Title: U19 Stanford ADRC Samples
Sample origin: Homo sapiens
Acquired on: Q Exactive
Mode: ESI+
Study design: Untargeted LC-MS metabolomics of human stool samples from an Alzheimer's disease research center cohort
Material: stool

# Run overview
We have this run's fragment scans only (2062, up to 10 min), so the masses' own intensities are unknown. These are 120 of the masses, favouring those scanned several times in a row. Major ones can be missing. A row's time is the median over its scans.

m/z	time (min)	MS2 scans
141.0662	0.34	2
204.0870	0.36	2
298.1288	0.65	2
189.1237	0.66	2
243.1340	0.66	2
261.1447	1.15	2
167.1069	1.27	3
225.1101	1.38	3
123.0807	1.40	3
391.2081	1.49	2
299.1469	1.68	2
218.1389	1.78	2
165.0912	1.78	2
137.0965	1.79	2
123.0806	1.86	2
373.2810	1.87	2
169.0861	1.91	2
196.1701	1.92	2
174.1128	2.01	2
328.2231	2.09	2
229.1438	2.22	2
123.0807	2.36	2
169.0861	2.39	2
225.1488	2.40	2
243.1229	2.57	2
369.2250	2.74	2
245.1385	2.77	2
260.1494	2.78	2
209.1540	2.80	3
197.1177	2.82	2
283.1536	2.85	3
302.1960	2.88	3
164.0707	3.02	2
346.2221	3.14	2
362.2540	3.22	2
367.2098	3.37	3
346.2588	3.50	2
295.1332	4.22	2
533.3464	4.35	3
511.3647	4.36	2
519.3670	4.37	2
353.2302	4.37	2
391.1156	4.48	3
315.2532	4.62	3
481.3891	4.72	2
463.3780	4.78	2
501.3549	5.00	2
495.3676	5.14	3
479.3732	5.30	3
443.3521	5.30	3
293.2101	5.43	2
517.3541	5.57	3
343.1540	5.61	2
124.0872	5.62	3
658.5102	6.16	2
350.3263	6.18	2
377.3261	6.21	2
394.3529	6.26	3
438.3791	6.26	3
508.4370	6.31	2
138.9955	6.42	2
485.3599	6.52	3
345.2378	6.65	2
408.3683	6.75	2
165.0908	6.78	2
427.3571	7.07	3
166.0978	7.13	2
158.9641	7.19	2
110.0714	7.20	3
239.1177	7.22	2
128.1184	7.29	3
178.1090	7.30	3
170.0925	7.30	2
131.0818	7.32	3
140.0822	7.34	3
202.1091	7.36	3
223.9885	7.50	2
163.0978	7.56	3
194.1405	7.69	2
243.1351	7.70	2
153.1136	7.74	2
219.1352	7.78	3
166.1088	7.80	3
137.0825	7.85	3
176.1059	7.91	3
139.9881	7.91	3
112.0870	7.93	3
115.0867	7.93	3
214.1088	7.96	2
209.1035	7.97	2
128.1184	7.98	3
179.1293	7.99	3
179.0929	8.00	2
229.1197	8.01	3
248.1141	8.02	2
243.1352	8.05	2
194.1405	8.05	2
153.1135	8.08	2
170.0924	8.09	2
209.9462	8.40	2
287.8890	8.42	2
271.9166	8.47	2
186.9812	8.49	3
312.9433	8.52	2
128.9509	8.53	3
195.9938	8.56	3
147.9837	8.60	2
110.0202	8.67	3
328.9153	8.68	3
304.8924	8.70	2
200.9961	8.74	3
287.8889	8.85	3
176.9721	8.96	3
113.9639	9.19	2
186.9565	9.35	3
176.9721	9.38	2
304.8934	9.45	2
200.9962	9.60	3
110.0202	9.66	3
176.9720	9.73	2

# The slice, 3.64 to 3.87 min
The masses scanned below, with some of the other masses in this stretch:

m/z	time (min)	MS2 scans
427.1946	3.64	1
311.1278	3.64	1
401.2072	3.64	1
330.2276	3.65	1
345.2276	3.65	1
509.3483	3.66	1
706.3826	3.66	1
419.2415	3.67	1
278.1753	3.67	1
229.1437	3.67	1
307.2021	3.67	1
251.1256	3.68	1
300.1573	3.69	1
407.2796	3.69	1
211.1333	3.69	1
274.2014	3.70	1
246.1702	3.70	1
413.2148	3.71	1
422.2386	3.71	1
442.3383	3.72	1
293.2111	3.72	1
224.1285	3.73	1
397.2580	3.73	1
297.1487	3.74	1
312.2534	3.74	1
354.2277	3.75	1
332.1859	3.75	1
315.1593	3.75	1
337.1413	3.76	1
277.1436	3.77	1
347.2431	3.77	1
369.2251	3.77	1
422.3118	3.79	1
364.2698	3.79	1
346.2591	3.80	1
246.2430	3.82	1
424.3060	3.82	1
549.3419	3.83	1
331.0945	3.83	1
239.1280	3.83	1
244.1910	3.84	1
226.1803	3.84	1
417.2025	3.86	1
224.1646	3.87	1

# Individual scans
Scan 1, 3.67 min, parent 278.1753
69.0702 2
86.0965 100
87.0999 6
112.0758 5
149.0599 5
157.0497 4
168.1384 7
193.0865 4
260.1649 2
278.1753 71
Likely O=C(CCCCc1ccc(O)c(O)c1)N1CCCCC1 (C16H23NO3, [M+H]+). Likely class: Piperidines.
Fragment ions:
  86.0965 C5H12N+ (piece *N1CCCCC1)
  112.0758 C6H10NO+ (piece *C(=O)N1CCCCC1)
  149.0599 C9H9O2+
  168.1384 C10H18NO+ (piece *CCCCC(=O)N1CCCCC1)
  193.0865 C11H13O3+ (piece *C(=O)CCCCc1ccc(O)c(O)c1)
  278.1753 precursor
Ranked candidates for C16H23NO3 [M+H]+:
  O=C(CCCCc1ccc(O)c(O)c1)N1CCCCC1, p=80%
  not listed, p=20%

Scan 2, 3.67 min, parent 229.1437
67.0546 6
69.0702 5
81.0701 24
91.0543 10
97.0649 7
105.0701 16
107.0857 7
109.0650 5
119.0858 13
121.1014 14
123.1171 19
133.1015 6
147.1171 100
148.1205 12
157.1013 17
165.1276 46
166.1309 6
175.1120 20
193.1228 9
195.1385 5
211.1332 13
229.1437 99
[M+H]+ of C12H20O4. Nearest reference: FA 12:2;O2; the fit is partial. The places of the oxygens and of any double bond are not determined. Belongs to fatty acid.
Fragment ions:
  67.0546 C5H7+
  69.0702 C5H9+
  81.0701 C6H9+
  91.0543 C7H7+
  97.0649 C6H9O+
  105.0701 C8H9+
  107.0857 C8H11+
  109.0650 C7H9O+
  119.0858 C9H11+
  121.1014 C9H13+
  123.1171 C9H15+
  133.1015 C10H13+
  147.1171 C11H15+
  157.1013 C12H13+
  165.1276 C11H17O+
  175.1120 C12H15O+
  193.1228 C12H17O2+
  229.1437 precursor

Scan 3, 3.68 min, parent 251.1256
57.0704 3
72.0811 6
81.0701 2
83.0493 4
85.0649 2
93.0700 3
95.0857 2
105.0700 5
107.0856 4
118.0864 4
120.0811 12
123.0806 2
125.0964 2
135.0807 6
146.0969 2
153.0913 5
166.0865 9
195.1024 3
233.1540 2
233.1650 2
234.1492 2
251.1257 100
Comes out with scan 2, and together they fit one molecule, C12H20O4, as [M+H]+ there and [M+Na]+ here. Going by this scan only: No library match. No confident formula. Fragments with one fitting formula: 153.0913 C9H13O2+, 146.0969 C10H12N+, 125.0964 C8H13O+, 123.0806 C8H11O+, 120.0811 C8H10N+, 118.0864 C5H12NO2+, 107.0856 C8H11+, 95.0857 C7H11+, 93.0700 C7H9+, 85.0649 C5H9O+, 83.0493 C5H7O+, 81.0701 C6H9+, 72.0811 C4H10N+, 57.0704 C4H9+. Possible markers: 120.0811 (phenylalanine immonium).

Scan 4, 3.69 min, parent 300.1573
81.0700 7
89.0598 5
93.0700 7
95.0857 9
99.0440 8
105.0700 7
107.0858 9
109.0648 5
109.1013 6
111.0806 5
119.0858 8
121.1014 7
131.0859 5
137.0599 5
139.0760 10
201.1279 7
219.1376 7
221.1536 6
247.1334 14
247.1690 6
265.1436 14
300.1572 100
Comes out with scan 1, and together they fit one molecule, C16H23NO3, as [M+H]+ there and [M+Na]+ here. The ion is then C16H23NNaO3+.
Fragment ions:
  81.0700 C6H9+
  93.0700 C7H9+
  95.0857 C7H11+
  99.0440 C5H7O2+
  105.0700 C8H9+
  107.0858 C8H11+
  109.0648 C7H9O+
  109.1013 C8H13+
  111.0806 C7H11O+
  119.0858 C9H11+
  121.1014 C9H13+
  131.0859 C10H11+
  137.0599 C8H9O2+
  139.0760 C8H11O2+
  201.1279 C14H17O+
  219.1376 C14H19O2+
  221.1536 C14H21O2+
  247.1334 C15H19O3+
  247.1690 C16H23O2+
  300.1572 precursor

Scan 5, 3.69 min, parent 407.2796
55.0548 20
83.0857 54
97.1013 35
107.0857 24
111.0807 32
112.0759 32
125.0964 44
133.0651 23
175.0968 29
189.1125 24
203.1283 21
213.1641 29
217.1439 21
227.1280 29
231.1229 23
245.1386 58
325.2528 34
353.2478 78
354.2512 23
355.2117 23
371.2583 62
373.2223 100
Likely formula C24H38O5 ([M+H]+, ion C24H39O5+).
Fragment ions:
  55.0548 C4H7+
  83.0857 C6H11+
  97.1013 C7H13+
  107.0857 C8H11+
  111.0807 C7H11O+
  125.0964 C8H13O+
  133.0651 C9H9O+
  175.0968 C8H15O4+
  189.1125 C9H17O4+
  203.1283 C10H19O4+
  213.1641 C16H21+
  217.1439 C11H21O4+
  227.1280 C12H19O4+
  231.1229 C11H19O5+
  245.1386 C12H21O5+
  325.2528 C23H33O+
  353.2478 C24H33O2+
  371.2583 C24H35O3+
Ranked candidates for C24H38O5 [M+H]+:
  3-alpha-7-beta-12-keto, CC(CCC(=O)O)C1CCC2C3C(O)CC4CC(O)CCC4(C)C3CC(=O)C12C, p=18%
  3alpha,12beta-Dihydroxy-11-oxo-5beta-cholan-24-oic Acid, CC(CCC(=O)O)C1CCC2C3CCC4CC(O)CCC4(C)C3C(=O)C(O)C12C, p=8%
  3alpha,9alpha-Dihydroxy-11-oxo-5beta-cholan-24-oic Acid, CC(CCC(=O)O)C1CCC2C3CCC4CC(O)CCC4(C)C3(O)C(=O)CC12C, p=7%
  not listed, p=67%

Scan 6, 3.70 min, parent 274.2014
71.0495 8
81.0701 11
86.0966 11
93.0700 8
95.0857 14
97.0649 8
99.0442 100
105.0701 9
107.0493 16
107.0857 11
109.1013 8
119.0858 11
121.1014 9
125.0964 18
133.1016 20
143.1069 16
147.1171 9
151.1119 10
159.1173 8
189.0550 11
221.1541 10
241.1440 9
Likely formula C14H24O4 ([M+NH4]+, ion C14H28NO4+).
Fragment ions:
  71.0495 C4H7O+
  81.0701 C6H9+
  93.0700 C7H9+
  95.0857 C7H11+
  97.0649 C6H9O+
  99.0442 C5H7O2+
  105.0701 C8H9+
  107.0493 C7H7O+
  107.0857 C8H11+
  109.1013 C8H13+
  119.0858 C9H11+
  121.1014 C9H13+
  125.0964 C8H13O+
  133.1016 C10H13+
  143.1069 C8H15O2+
  147.1171 C11H15+
  159.1173 C12H15+
  221.1541 C14H21O2+

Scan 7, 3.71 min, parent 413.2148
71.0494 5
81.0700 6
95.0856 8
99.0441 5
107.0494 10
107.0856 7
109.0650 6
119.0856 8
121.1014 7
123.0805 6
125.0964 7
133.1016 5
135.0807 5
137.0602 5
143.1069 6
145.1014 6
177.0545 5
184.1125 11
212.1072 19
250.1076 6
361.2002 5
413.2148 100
Likely formula C19H34O8 ([M+Na]+, ion C19H34NaO8+). A better scan would help confirm this.
Fragment ions:
  71.0494 C4H7O+
  81.0700 C6H9+
  95.0856 C7H11+
  99.0441 C5H7O2+
  107.0494 C7H7O+
  107.0856 C8H11+
  109.0650 C7H9O+
  119.0856 C9H11+
  121.1014 C9H13+
  123.0805 C8H11O+
  125.0964 C8H13O+
  133.1016 C10H13+
  135.0807 C9H11O+
  137.0602 C8H9O2+
  143.1069 C8H15O2+
  145.1014 C11H13+
  177.0545 C10H9O3+
  413.2148 precursor

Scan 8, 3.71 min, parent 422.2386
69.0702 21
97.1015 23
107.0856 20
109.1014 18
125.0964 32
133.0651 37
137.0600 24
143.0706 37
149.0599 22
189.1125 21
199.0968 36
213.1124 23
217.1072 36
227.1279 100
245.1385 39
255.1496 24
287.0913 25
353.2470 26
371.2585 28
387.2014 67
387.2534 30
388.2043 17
Best ion formula, uncertain: C19H36NO9+.
Fragment ions:
  69.0702 C5H9+
  97.1015 C7H13+
  107.0856 C8H11+
  109.1014 C8H13+
  125.0964 C8H13O+
  133.0651 C9H9O+
  137.0600 C8H9O2+
  143.0706 C7H11O3+
  149.0599 C9H9O2+
  189.1125 C9H17O4+
  199.0968 C10H15O4+
  213.1124 C11H17O4+
  217.1072 C10H17O5+
  227.1279 C12H19O4+
  245.1385 C12H21O5+
  387.2014 C19H31O8+

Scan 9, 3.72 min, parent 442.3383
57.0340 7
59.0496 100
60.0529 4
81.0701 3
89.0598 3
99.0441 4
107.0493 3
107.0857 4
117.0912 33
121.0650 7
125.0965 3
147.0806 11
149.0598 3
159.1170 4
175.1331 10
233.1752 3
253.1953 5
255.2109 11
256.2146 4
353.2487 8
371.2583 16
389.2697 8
Likely PPG (7), CC(O)COC(C)COC(C)COC(C)COC(C)COC(C)COC(C)CO (C21H44O8, [M+NH4]+). Likely class: Organooxygen compounds. A better scan would help confirm this.
Fragment ions:
  57.0340 C3H5O+
  59.0496 C3H7O+
  99.0441 C5H7O2+
  117.0912 C6H13O2+
  121.0650 C8H9O+
  147.0806 C10H11O+
  175.1331 C9H19O3+
Ranked candidates for C21H44O8 [M+NH4]+:
  PPG (7), CC(O)COC(C)COC(C)COC(C)COC(C)COC(C)COC(C)CO, p=76%
  CC(O)COCC(C)OCC(C)OCC(C)OCC(C)OCC(C)OCC(C)O, p=3%
  not listed, p=21%

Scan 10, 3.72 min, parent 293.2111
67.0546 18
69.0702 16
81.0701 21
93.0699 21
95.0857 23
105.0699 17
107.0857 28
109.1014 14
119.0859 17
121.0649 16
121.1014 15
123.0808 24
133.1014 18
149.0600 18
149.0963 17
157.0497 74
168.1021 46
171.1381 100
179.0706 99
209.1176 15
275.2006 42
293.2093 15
Ion formula C18H29O3+; adduct and structure open.
Fragment ions:
  67.0546 C5H7+
  69.0702 C5H9+
  81.0701 C6H9+
  93.0699 C7H9+
  95.0857 C7H11+
  105.0699 C8H9+
  107.0857 C8H11+
  109.1014 C8H13+
  119.0859 C9H11+
  121.0649 C8H9O+
  121.1014 C9H13+
  123.0808 C8H11O+
  133.1014 C10H13+
  149.0600 C9H9O2+
  149.0963 C10H13O+
  171.1381 C10H19O2+
  179.0706 C10H11O3+
  209.1176 C12H17O3+
  275.2006 C18H27O2+
  293.2093 precursor

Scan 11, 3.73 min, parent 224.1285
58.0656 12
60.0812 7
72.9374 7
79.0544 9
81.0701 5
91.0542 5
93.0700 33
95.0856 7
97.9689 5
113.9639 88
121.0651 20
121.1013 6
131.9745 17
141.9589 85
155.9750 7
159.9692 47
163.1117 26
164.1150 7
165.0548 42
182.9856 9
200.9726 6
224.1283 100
Ion formula C12H18NO3+; adduct and structure open. A better scan would help confirm this. Some main peaks are unassigned, so the spectrum may be mixed.

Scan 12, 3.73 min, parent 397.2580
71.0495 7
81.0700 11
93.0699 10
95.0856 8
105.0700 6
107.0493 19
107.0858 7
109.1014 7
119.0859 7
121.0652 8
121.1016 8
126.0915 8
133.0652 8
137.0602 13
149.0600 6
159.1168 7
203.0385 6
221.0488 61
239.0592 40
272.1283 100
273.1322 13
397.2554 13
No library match. No confident formula. Fragments with one fitting formula: 159.1168 C12H15+, 137.0602 C8H9O2+, 126.0915 C7H12NO+, 121.1016 C9H13+, 121.0652 C8H9O+, 119.0859 C9H11+, 109.1014 C8H13+, 107.0858 C8H11+, 107.0493 C7H7O+, 105.0700 C8H9+, 95.0856 C7H11+, 93.0699 C7H9+, 81.0700 C6H9+, 71.0495 C4H7O+.

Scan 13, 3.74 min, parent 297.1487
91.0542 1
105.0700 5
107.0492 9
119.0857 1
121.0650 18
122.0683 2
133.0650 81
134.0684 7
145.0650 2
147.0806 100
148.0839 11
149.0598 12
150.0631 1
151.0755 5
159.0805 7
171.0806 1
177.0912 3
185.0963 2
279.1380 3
Ion formula C19H21O3+; adduct and structure open.
Fragment ions:
  105.0700 C8H9+
  107.0492 C7H7O+
  121.0650 C8H9O+
  133.0650 C9H9O+
  147.0806 C10H11O+
  149.0598 C9H9O2+
  151.0755 C9H11O2+
  159.0805 C11H11O+

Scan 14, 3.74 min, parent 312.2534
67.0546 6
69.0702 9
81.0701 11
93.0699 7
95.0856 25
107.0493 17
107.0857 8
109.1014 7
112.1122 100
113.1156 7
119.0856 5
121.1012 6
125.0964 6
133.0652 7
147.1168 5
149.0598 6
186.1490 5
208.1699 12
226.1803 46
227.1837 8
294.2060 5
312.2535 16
Ion formula C18H34NO3+; adduct and structure open.
Fragment ions:
  67.0546 C5H7+
  69.0702 C5H9+
  81.0701 C6H9+
  93.0699 C7H9+
  95.0856 C7H11+
  107.0493 C7H7O+
  107.0857 C8H11+
  109.1014 C8H13+
  112.1122 C7H14N+
  119.0856 C9H11+
  121.1012 C9H13+
  125.0964 C8H13O+
  133.0652 C9H9O+
  147.1168 C11H15+
  149.0598 C9H9O2+
  186.1490 C10H20NO2+
  208.1699 C13H22NO+
  226.1803 C13H24NO2+
  312.2535 precursor

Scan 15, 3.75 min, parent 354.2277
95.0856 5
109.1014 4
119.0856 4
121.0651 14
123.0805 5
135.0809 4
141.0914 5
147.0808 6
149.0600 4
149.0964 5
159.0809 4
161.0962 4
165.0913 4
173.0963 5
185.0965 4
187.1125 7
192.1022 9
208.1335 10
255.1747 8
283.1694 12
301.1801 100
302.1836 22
Likely formula C19H28O5 ([M+NH4]+, ion C19H32NO5+).
Fragment ions:
  95.0856 C7H11+
  109.1014 C8H13+
  119.0856 C9H11+
  121.0651 C8H9O+
  123.0805 C8H11O+
  141.0914 C8H13O2+
  147.0808 C10H11O+
  149.0964 C10H13O+
  161.0962 C11H13O+
  173.0963 C12H13O+
  185.0965 C13H13O+
  187.1125 C13H15O+
  192.1022 C11H14NO2+
  208.1335 C12H18NO2+
  255.1747 C18H23O+
  283.1694 C19H23O2+
  301.1801 C19H25O3+

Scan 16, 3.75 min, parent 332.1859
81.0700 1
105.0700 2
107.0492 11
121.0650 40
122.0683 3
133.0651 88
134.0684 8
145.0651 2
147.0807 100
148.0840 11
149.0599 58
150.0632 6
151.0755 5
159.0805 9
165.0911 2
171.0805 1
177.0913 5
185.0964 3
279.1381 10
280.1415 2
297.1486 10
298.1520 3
Likely formula C19H22O4 ([M+NH4]+, ion C19H26NO4+). Likely class: Diarylheptanoids.
Fragment ions:
  107.0492 C7H7O+
  121.0650 C8H9O+
  133.0651 C9H9O+
  147.0807 C10H11O+
  149.0599 C9H9O2+
  151.0755 C9H11O2+
  159.0805 C11H11O+
  177.0913 C11H13O2+
  279.1381 C19H19O2+
  297.1486 C19H21O3+

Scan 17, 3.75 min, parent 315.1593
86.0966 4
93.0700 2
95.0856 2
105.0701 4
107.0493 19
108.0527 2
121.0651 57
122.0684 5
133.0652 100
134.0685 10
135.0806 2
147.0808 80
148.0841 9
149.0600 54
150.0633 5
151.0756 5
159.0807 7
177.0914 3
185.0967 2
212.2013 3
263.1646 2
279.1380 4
Elutes with scan 16, and the two masses fit one molecule, C19H22O4, as [M+NH4]+ there and [M+H]+ here. That would make the ion C19H23O4+.
Fragment ions:
  105.0701 C8H9+
  107.0493 C7H7O+
  121.0651 C8H9O+
  133.0652 C9H9O+
  147.0808 C10H11O+
  149.0600 C9H9O2+
  151.0756 C9H11O2+
  159.0807 C11H11O+

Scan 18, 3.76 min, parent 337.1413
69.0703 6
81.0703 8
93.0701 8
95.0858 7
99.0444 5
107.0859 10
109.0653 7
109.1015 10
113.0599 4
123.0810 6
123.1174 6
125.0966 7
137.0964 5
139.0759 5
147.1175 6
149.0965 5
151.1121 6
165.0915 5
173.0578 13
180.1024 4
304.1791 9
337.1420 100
Comes out with scan 16, and the two masses fit one molecule, C19H22O4, as [M+NH4]+ there and [M+Na]+ here. So this ion is probably C19H22NaO4+.
Fragment ions:
  69.0703 C5H9+
  81.0703 C6H9+
  93.0701 C7H9+
  95.0858 C7H11+
  99.0444 C5H7O2+
  107.0859 C8H11+
  109.0653 C7H9O+
  109.1015 C8H13+
  113.0599 C6H9O2+
  123.0810 C8H11O+
  123.1174 C9H15+
  125.0966 C8H13O+
  137.0964 C9H13O+
  139.0759 C8H11O2+
  147.1175 C11H15+
  149.0965 C10H13O+
  151.1121 C10H15O+
  165.0915 C10H13O2+
  173.0578 C9H10NaO2+
  337.1420 precursor

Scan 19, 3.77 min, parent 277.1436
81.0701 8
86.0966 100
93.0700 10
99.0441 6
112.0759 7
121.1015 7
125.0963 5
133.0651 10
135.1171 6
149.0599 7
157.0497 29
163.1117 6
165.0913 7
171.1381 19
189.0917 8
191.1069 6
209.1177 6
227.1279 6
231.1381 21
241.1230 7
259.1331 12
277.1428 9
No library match. No confident formula. Neutral losses: H2O to 259.1331, CH2O2 to 231.1381. Fragments with one fitting formula: 171.1381 C10H19O2+, 165.0913 C10H13O2+, 163.1117 C11H15O+, 157.0497 C7H9O4+, 135.1171 C10H15+, 125.0963 C8H13O+, 121.1015 C9H13+, 112.0759 C6H10NO+, 99.0441 C5H7O2+, 93.0700 C7H9+, 86.0966 C5H12N+, 81.0701 C6H9+. Possible markers: 86.0966 (leucine or isoleucine immonium).

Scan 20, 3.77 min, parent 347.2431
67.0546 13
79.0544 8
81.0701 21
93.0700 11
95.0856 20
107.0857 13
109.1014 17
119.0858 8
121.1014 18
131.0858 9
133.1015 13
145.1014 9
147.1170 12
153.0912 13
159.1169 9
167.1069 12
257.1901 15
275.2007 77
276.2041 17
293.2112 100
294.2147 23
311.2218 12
Likely formula C18H34O6 ([M+H]+, ion C18H35O6+). Likely class: Fatty Acyls.
Fragment ions:
  67.0546 C5H7+
  79.0544 C6H7+
  81.0701 C6H9+
  93.0700 C7H9+
  95.0856 C7H11+
  107.0857 C8H11+
  109.1014 C8H13+
  119.0858 C9H11+
  121.1014 C9H13+
  131.0858 C10H11+
  133.1015 C10H13+
  145.1014 C11H13+
  147.1170 C11H15+
  153.0912 C9H13O2+
  159.1169 C12H15+
  167.1069 C10H15O2+
  257.1901 C18H25O+
  275.2007 C18H27O2+
  293.2112 C18H29O3+
  311.2218 C18H31O4+

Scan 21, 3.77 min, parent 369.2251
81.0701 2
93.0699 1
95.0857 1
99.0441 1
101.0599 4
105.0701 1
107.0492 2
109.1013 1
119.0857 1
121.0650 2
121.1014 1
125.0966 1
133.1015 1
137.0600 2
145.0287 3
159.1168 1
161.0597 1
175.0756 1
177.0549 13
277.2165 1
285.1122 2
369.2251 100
Elutes with scan 20, and together they fit one molecule, C18H34O6, as [M+H]+ there and [M+Na]+ here. The ion is then C18H34NaO6+.

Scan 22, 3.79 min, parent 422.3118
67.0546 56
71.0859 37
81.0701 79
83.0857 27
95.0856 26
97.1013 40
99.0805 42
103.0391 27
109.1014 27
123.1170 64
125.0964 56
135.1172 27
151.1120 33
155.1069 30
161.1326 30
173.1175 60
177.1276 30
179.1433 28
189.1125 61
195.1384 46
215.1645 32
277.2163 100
Likely the lipid MG 18:1;O3 (C21H40O7, [M+NH4]+).
Fragment ions:
  67.0546 C5H7+
  71.0859 C5H11+
  81.0701 C6H9+
  83.0857 C6H11+
  95.0856 C7H11+
  97.1013 C7H13+
  99.0805 C6H11O+
  103.0391 C4H7O3+
  109.1014 C8H13+
  123.1170 C9H15+
  125.0964 C8H13O+
  135.1172 C10H15+
  151.1120 C10H15O+
  155.1069 C9H15O2+
  161.1326 C12H17+
  173.1175 C9H17O3+
  177.1276 C12H17O+
  179.1433 C12H19O+
  189.1125 C9H17O4+
  195.1384 C12H19O2+
  215.1645 C12H23O3+
  277.2163 C18H29O2+

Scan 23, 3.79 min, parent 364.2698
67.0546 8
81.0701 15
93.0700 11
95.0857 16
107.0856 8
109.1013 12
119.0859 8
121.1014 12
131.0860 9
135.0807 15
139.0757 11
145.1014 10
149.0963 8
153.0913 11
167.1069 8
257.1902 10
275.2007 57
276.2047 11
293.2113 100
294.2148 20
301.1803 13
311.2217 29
Appears at about the same time as scan 20, and together they fit one molecule, C18H34O6, as [M+H]+ there and [M+NH4]+ here. The ion is then C18H38NO6+.
Fragment ions:
  67.0546 C5H7+
  81.0701 C6H9+
  93.0700 C7H9+
  95.0857 C7H11+
  107.0856 C8H11+
  109.1013 C8H13+
  119.0859 C9H11+
  121.1014 C9H13+
  131.0860 C10H11+
  135.0807 C9H11O+
  139.0757 C8H11O2+
  145.1014 C11H13+
  149.0963 C10H13O+
  153.0913 C9H13O2+
  167.1069 C10H15O2+
  275.2007 C18H27O2+
  293.2113 C18H29O3+
  311.2217 C18H31O4+

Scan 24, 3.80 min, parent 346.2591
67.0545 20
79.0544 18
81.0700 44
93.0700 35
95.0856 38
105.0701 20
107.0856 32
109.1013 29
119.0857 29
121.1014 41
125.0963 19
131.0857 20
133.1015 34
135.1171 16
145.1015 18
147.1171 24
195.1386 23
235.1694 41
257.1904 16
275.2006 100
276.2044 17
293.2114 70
Tentatively the lipid FA 18:2;O3 (C18H32O5, [M+NH4]+).
Fragment ions:
  67.0545 C5H7+
  79.0544 C6H7+
  81.0700 C6H9+
  93.0700 C7H9+
  95.0856 C7H11+
  105.0701 C8H9+
  107.0856 C8H11+
  109.1013 C8H13+
  119.0857 C9H11+
  121.1014 C9H13+
  125.0963 C8H13O+
  131.0857 C10H11+
  133.1015 C10H13+
  135.1171 C10H15+
  145.1015 C11H13+
  147.1171 C11H15+
  235.1694 C15H23O2+
  257.1904 C18H25O+
  275.2006 C18H27O2+
  293.2114 C18H29O3+

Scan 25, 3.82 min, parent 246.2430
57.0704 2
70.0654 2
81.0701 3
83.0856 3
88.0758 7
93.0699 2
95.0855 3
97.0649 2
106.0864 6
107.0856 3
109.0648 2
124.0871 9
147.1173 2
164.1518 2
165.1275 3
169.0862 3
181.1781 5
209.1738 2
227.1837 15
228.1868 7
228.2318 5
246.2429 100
Best ion formula, uncertain: C14H32NO2+.

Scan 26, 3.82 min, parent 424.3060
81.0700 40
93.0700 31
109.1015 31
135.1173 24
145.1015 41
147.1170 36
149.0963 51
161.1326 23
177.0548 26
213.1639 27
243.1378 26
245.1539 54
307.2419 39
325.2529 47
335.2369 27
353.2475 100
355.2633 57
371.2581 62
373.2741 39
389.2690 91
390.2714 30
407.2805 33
[M+NH4]+ of C24H38O5; probably 3-alpha-7-beta-12-keto, CC(CCC(=O)O)C1CCC2C3C(O)CC4CC(O)CCC4(C)C3CC(=O)C12C or a near isomer. Likely class: Steroids and steroid derivatives.
Fragment ions:
  81.0700 C6H9+
  93.0700 C7H9+
  109.1015 C8H13+
  135.1173 C10H15+
  145.1015 C11H13+
  147.1170 C11H15+
  149.0963 C10H13O+
  161.1326 C12H17+
  177.0548 C10H9O3+
  213.1639 C16H21+
  307.2419 C23H31+
  325.2529 C23H33O+
  335.2369 C24H31O+
  353.2475 C24H33O2+
  371.2581 C24H35O3+
  389.2690 C24H37O4+
  407.2805 C24H39O5+
Ranked candidates for C24H38O5 [M+NH4]+:
  3-alpha-7-beta-12-keto, CC(CCC(=O)O)C1CCC2C3C(O)CC4CC(O)CCC4(C)C3CC(=O)C12C, p=45%
  CC(CCC(=O)O)C1CCC2C3CCC4CC(O)CCC4(C)C3C(O)C(=O)C12C, p=12%
  3alpha,9alpha-Dihydroxy-11-oxo-5beta-cholan-24-oic Acid, CC(CCC(=O)O)C1CCC2C3CCC4CC(O)CCC4(C)C3(O)C(=O)CC12C, p=5%
  CC(CCC(=O)O)C1CCC2C3CC(O)C4CC(O)CCC4(C)C3CC(=O)C12C, p=5%
  CC(CCC(=O)O)C1CCC2C3CCC4CC(O)CCC4(C)C3CC(=O)OC12C, p=4%
  not listed, p=29%

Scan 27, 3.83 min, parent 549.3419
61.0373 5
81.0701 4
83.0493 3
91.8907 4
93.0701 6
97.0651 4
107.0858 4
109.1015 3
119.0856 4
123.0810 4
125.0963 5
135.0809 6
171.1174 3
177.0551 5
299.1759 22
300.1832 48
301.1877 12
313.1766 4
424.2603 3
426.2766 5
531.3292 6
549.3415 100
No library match. No confident formula. Fragments with one fitting formula: 171.1174 C13H15+, 135.0809 C9H11O+, 125.0963 C8H13O+, 123.0810 C8H11O+, 119.0856 C9H11+, 109.1015 C8H13+, 107.0858 C8H11+, 97.0651 C6H9O+, 93.0701 C7H9+, 83.0493 C5H7O+, 81.0701 C6H9+.

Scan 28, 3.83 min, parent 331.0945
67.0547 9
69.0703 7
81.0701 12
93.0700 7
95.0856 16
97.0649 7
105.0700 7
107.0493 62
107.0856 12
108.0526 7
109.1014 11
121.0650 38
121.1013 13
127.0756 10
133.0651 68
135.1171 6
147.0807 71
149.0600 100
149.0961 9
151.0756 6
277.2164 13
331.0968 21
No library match. Formula candidates: C14H20O7P+ 0.70; C19H16NaO4+ 0.13; C15H20ClO6+ 0.08. If right, neutral C14H19O7P, [M+H]+. Under C14H20O7P+: assigned ions: 151.0756 C9H11O2+, 149.0961 C10H13O+, 149.0600 C9H9O2+, 147.0807 C10H11O+, 135.1171 C10H15+, 133.0651 C9H9O+, 127.0756 C7H11O2+, 121.1013 C9H13+, 121.0650 C8H9O+, 109.1014 C8H13+, 107.0856 C8H11+, 107.0493 C7H7O+, 105.0700 C8H9+, 97.0649 C6H9O+, 95.0856 C7H11+, 93.0700 C7H9+, 81.0701 C6H9+, 69.0703 C5H9+, 67.0547 C5H7+.

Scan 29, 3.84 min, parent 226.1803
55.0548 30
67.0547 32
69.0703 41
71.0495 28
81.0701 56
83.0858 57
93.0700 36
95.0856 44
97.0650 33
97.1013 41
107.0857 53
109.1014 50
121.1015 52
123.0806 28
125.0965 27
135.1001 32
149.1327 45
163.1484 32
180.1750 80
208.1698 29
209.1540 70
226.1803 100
Ion formula C13H24NO2+; adduct and structure open.
Fragment ions:
  55.0548 C4H7+
  67.0547 C5H7+
  69.0703 C5H9+
  71.0495 C4H7O+
  81.0701 C6H9+
  83.0858 C6H11+
  93.0700 C7H9+
  95.0856 C7H11+
  97.0650 C6H9O+
  97.1013 C7H13+
  107.0857 C8H11+
  109.1014 C8H13+
  121.1015 C9H13+
  123.0806 C8H11O+
  125.0965 C8H13O+
  149.1327 C11H17+
  163.1484 C12H19+
  180.1750 C12H22N+
  208.1698 C13H22NO+
  209.1540 C13H21O2+
  226.1803 precursor

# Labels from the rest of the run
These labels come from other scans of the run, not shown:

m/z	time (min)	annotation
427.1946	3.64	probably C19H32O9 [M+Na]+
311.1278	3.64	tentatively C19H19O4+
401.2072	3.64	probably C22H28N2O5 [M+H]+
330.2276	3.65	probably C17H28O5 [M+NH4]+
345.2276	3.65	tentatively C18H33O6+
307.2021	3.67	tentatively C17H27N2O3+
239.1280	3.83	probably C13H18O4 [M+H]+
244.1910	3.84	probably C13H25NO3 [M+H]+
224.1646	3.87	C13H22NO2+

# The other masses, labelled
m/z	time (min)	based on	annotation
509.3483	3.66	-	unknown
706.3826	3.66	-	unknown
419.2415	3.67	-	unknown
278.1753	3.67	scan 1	likely O=C(CCCCc1ccc(O)c(O)c1)N1CCCCC1, C16H23NO3 [M+H]+
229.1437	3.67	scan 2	tentatively FA 12:2;O2 or an isomer, C12H20O4 [M+H]+
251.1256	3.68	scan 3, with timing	probably [M+Na]+ of the molecule that gives 229.1437 (tentatively FA 12:2;O2 or an isomer)
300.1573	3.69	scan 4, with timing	probably [M+Na]+ of the molecule that gives 278.1753 (likely O=C(CCCCc1ccc(O)c(O)c1)N1CCCCC1)
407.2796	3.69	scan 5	probably C24H38O5 [M+H]+
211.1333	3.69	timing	probably [M+H-H2O]+ of the molecule that gives 229.1437 (tentatively FA 12:2;O2 or an isomer)
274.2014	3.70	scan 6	probably C14H24O4 [M+NH4]+
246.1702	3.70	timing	probably [M+NH4]+ of the molecule that gives 229.1437 (tentatively FA 12:2;O2 or an isomer)
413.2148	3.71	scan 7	probably C19H34O8 [M+Na]+
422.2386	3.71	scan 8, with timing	probably [M+NH4]+ of the molecule that gives 427.1946 (C19H32O9)
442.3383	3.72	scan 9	likely PPG (7), C21H44O8 [M+NH4]+, usually a lab contaminant
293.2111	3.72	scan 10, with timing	probably [M+H-2H2O]+ of the molecule that gives 346.2591 (tentatively FA 18:2;O3)
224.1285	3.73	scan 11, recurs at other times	probably C12H18NO3+ (the spectrum may be mixed) (perhaps background, or a peak's tail)
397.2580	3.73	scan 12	unknown
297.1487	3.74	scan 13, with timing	probably [M+H-H2O]+ of the molecule that gives 332.1859 (C19H22O4)
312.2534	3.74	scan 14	C18H34NO3+
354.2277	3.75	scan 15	probably C19H28O5 [M+NH4]+
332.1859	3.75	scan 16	probably C19H22O4 [M+NH4]+
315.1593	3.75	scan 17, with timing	probably [M+H]+ of the molecule that gives 332.1859 (C19H22O4)
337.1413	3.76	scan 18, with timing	probably [M+Na]+ of the molecule that gives 332.1859 (C19H22O4)
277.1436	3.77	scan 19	unknown
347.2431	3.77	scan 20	probably C18H34O6 [M+H]+
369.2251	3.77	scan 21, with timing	probably [M+Na]+ of the molecule that gives 347.2431 (C18H34O6)
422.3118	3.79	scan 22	likely MG 18:1;O3, C21H40O7 [M+NH4]+
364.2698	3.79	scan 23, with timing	probably [M+NH4]+ of the molecule that gives 347.2431 (C18H34O6)
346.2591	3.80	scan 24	tentatively FA 18:2;O3, C18H32O5 [M+NH4]+
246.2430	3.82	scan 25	tentatively C14H32NO2+
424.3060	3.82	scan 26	likely 3-alpha-7-beta-12-keto or an isomer, C24H38O5 [M+NH4]+
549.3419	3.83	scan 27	unknown
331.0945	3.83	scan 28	unknown
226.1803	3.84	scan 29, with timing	probably [M+H-H2O]+ of the molecule that gives 244.1910 (C13H25NO3)
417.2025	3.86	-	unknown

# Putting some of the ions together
- At 3.64 min, 2 masses probably come from one molecule, C19H32O9: 427.1946 [M+Na]+ and 422.2386 [M+NH4]+.
- At 3.67 min, 2 masses probably come from one molecule, likely O=C(CCCCc1ccc(O)c(O)c1)N1CCCCC1 (C16H23NO3): 278.1753 [M+H]+ and 300.1573 [M+Na]+.
- At 3.67 min, 4 masses probably come from one molecule, tentatively FA 12:2;O2 or an isomer (C12H20O4): 229.1437 [M+H]+, 251.1256 [M+Na]+, 246.1702 [M+NH4]+ and 211.1333 [M+H-H2O]+.
- At 3.75 min, 4 masses probably come from one molecule, C19H22O4: 332.1859 [M+NH4]+, 315.1593 [M+H]+, 337.1413 [M+Na]+ and 297.1487 [M+H-H2O]+.
- At 3.77 min, 3 masses probably come from one molecule, C18H34O6: 347.2431 [M+H]+, 369.2251 [M+Na]+ and 364.2698 [M+NH4]+.
- At 3.80 min, 2 masses probably come from one molecule, tentatively FA 18:2;O3 (C18H32O5): 346.2591 [M+NH4]+ and 293.2111 [M+H-2H2O]+.
- At 3.84 min, 2 masses probably come from one molecule, C13H25NO3: 244.1910 [M+H]+ and 226.1803 [M+H-H2O]+.